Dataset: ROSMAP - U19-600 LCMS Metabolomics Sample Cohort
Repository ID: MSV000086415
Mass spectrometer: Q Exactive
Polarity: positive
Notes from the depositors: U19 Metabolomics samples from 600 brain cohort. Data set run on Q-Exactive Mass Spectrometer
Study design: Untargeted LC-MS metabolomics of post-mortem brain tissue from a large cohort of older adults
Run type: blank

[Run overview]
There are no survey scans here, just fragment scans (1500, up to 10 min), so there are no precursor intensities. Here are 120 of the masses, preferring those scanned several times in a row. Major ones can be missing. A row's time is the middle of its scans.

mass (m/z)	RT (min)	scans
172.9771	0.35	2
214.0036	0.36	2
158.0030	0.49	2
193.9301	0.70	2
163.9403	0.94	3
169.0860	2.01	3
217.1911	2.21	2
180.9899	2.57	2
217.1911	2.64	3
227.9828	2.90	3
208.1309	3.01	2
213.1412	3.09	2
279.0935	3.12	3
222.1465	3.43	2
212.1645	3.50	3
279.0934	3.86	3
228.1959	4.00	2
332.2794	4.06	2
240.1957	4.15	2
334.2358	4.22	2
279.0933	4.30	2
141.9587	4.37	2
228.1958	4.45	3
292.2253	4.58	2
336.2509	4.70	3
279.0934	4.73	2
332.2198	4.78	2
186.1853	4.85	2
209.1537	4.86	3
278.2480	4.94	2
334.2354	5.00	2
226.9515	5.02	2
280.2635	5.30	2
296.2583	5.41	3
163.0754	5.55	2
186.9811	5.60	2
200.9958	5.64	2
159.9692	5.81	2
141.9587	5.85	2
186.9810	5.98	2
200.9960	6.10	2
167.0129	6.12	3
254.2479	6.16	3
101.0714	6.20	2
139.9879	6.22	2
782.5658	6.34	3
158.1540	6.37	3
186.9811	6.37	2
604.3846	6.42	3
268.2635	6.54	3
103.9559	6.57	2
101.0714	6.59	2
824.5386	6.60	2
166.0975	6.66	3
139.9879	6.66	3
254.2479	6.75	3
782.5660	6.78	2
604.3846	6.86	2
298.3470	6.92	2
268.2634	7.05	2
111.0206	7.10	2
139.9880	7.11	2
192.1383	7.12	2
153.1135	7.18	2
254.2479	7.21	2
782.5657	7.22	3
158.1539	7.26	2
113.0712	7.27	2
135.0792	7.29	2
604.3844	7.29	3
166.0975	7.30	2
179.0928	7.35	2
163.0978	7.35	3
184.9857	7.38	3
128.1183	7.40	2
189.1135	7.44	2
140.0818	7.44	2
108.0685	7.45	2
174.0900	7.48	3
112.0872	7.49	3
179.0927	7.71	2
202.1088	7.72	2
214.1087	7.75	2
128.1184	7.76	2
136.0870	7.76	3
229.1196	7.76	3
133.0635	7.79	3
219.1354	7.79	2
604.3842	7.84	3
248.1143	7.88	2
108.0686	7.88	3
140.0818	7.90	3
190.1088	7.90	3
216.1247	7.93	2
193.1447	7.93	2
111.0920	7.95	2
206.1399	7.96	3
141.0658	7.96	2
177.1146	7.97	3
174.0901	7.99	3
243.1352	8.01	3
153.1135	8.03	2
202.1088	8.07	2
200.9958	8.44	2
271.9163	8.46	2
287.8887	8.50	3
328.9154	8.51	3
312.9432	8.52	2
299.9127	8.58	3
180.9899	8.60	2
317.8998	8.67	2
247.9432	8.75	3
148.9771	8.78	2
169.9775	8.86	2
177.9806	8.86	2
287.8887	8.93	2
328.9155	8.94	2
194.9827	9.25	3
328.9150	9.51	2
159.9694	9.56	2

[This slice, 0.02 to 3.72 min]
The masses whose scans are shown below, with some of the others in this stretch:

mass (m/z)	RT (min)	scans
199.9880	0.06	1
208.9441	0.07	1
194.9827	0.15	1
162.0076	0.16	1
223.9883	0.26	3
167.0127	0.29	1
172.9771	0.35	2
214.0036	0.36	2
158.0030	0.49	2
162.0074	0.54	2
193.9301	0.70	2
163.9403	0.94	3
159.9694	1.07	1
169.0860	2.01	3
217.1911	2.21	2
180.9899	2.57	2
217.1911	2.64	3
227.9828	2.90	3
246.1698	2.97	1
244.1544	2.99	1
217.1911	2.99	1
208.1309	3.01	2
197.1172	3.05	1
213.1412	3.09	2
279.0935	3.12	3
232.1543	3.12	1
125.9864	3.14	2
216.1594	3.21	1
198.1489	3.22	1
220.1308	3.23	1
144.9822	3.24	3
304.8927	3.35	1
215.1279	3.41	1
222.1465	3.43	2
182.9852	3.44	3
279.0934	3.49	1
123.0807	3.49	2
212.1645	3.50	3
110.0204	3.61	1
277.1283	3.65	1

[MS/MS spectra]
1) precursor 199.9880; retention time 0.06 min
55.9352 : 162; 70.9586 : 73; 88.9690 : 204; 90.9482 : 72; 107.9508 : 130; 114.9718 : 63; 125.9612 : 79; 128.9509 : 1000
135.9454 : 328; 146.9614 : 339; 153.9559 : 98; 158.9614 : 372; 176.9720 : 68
Likely inorganic or metal-containing ion. (p = 0.80)

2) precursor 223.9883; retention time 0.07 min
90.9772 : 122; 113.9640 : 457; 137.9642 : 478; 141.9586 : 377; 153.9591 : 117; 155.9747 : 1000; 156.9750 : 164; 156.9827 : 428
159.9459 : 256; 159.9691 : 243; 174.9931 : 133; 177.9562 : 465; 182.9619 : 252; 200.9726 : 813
Likely inorganic or metal-containing ion. (p = 0.80)

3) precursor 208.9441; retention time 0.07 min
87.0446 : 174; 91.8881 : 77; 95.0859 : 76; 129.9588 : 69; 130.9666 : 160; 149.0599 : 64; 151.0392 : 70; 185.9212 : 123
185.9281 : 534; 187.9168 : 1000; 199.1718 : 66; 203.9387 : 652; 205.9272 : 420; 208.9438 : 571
Likely inorganic or metal-containing ion. (p = 0.80)

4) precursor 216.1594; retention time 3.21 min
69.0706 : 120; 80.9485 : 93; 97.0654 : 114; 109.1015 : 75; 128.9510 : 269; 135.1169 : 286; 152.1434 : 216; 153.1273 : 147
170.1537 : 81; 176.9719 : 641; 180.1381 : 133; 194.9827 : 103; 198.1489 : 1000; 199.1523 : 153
Ion C11H22NO3+, likely [M+H]+ of C11H21NO3; structure open. (p = 0.86).
Annotated peaks: m/z 198.1489 C11H20NO2+ (H2O lost); m/z 180.1381 C11H18NO+ (2 H2O lost); m/z 170.1537 C10H20NO+ (CH2O2 lost); m/z 153.1273 C10H17O+ (CH5NO2 lost); m/z 152.1434 C10H18N+ (CH2O2 + H2O lost); m/z 135.1169 C10H15+; m/z 109.1015 C8H13+; m/z 97.0654 C6H9O+; m/z 69.0706 C5H9+
Candidates for C11H21NO3 [M+H]+, with the chance of each: 11-amino-11-oxoundecanoic acid, NC(=O)CCCCCCCCCC(=O)O (in silico), p=0.17; other, p=0.83

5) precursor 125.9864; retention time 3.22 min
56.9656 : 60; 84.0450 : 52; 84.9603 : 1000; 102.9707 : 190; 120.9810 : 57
Likely calcium adduct ion: CaC3H4NO2+. (p = 0.65)

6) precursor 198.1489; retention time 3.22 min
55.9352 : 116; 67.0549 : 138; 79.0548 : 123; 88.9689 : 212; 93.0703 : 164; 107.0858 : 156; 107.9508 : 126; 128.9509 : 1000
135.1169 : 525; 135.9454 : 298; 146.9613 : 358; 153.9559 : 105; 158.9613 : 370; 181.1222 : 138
Comes out with scan 4, and together they fit one molecule, C11H21NO3, as [M+H]+ there and [M+H-H2O]+ here. The ion is then C11H20NO2+.

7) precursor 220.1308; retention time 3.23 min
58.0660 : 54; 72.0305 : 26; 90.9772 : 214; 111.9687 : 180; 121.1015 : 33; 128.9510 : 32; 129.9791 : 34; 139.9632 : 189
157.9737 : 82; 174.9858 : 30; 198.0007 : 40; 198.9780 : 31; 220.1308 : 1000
Ion formula probably C11H19NNaO2+. This ion alone may not settle the call.

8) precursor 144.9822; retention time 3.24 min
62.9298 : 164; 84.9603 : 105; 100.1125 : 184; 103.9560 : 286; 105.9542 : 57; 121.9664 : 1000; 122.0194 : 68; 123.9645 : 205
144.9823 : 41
Likely inorganic or metal-containing ion. (p = 0.80)

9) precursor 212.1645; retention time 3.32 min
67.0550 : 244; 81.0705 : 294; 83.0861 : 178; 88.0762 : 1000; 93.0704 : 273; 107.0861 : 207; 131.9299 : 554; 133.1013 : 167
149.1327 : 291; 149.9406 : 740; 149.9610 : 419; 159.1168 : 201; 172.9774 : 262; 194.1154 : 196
Ion formula C12H22NO2+; adduct and structure open. (p = 0.99).
Annotated peaks: m/z 159.1168 C12H15+ (2 H2O + NH3 lost); m/z 149.1327 C11H17+ (CH5NO2 lost); m/z 133.1013 C10H13+; m/z 107.0861 C8H11+; m/z 93.0704 C7H9+; m/z 83.0861 C6H11+; m/z 81.0705 C6H9+; m/z 67.0550 C5H7+

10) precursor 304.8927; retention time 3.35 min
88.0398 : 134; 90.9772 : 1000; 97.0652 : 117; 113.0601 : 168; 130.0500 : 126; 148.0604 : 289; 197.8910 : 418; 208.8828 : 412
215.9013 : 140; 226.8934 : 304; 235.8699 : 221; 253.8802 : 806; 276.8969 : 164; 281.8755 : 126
Likely inorganic or metal-containing ion. (p = 0.80)

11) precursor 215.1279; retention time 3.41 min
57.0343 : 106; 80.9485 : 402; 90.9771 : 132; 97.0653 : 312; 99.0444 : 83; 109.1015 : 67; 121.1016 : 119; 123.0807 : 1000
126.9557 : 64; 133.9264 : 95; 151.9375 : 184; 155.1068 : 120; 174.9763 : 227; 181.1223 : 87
Ion C11H19O4+, likely [M+H]+ of C11H18O4; structure open. (p = 0.79).
Annotated peaks: m/z 155.1068 C9H15O2+ (C2H4O2 lost); m/z 123.0807 C8H11O+ (C3H8O3 lost); m/z 121.1016 C9H13+ (C2H6O4 lost); m/z 109.1015 C8H13+; m/z 99.0444 C5H7O2+; m/z 97.0653 C6H9O+; m/z 57.0343 C3H5O+
Candidates for C11H18O4 [M+H]+, with the chance of each: COC1OC2(C)CC3CCCCC31OO2, p=0.13; other, p=0.87

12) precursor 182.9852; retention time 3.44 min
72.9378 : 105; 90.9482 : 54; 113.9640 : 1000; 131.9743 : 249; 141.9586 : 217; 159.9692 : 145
Likely inorganic or metal-containing ion. (p = 0.80)

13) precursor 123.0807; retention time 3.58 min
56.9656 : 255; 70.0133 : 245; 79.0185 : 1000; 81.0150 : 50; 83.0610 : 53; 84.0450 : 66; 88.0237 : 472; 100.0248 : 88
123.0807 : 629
Ion C8H11O+, likely [M+H]+ of C8H10O; structure open. (p = 0.99).
Annotated peaks: m/z 123.0807 C8H11O+ (precursor); m/z 79.0185 C5H3O+ (C3H8 lost)

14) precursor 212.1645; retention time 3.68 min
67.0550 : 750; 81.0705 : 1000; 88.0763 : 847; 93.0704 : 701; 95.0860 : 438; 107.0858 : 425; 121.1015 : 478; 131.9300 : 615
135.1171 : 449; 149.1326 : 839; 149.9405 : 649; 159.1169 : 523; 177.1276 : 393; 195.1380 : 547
Ion formula C12H22NO2+; adduct and structure open. (p = 1.00).
Annotated peaks: m/z 195.1380 C12H19O2+ (NH3 lost); m/z 177.1276 C12H17O+ (H2O + NH3 lost); m/z 159.1169 C12H15+ (2 H2O + NH3 lost); m/z 149.1326 C11H17+ (CH5NO2 lost); m/z 135.1171 C10H15+ (C2H7NO2 lost); m/z 121.1015 C9H13+ (C3H9NO2 lost); m/z 107.0858 C8H11+; m/z 95.0860 C7H11+; m/z 93.0704 C7H9+; m/z 81.0705 C6H9+; m/z 67.0550 C5H7+

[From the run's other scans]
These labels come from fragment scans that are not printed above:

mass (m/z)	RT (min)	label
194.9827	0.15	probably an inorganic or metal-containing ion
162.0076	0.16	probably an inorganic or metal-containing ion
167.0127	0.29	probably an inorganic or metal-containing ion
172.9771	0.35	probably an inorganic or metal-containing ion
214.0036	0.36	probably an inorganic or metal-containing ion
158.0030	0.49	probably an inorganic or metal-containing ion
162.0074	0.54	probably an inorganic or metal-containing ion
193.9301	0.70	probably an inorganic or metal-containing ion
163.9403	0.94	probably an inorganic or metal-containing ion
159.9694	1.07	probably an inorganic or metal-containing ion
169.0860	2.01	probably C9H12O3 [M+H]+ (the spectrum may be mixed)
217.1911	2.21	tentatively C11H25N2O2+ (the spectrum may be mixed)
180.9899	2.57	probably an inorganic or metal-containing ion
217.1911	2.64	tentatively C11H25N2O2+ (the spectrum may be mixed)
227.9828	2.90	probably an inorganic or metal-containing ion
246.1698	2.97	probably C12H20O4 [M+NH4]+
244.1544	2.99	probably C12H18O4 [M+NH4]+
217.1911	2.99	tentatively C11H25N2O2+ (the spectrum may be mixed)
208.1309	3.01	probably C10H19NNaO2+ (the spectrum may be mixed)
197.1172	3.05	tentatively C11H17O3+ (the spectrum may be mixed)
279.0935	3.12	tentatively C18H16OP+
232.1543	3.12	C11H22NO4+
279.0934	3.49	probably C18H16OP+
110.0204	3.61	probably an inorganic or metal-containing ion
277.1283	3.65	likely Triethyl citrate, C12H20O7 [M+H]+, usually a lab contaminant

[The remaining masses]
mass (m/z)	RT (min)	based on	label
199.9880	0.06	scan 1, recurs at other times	probably an inorganic or metal-containing ion (perhaps background, or a peak's tail)
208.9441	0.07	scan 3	probably an inorganic or metal-containing ion
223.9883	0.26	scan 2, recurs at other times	probably an inorganic or metal-containing ion (perhaps background, or a peak's tail)
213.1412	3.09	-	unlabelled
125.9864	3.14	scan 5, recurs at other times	probably a calcium adduct ion (perhaps background, or a peak's tail)
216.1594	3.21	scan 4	probably C11H21NO3 [M+H]+
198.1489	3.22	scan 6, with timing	probably [M+H-H2O]+ of the molecule that gives 216.1594 (C11H21NO3)
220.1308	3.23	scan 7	tentatively C11H19NNaO2+
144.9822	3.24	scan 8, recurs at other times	probably an inorganic or metal-containing ion (perhaps background, or a peak's tail)
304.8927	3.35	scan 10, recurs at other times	probably an inorganic or metal-containing ion (perhaps background, or a peak's tail)
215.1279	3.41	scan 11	probably C11H18O4 [M+H]+
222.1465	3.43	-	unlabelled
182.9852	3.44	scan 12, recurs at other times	probably an inorganic or metal-containing ion (perhaps background, or a peak's tail)
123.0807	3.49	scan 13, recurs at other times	probably C8H10O [M+H]+ (perhaps background, or a peak's tail)
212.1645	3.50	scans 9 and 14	C12H22NO2+

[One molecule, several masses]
- At 3.21 min, 2 masses probably come from one molecule, C11H21NO3: 216.1594 [M+H]+ and 198.1489 [M+H-H2O]+.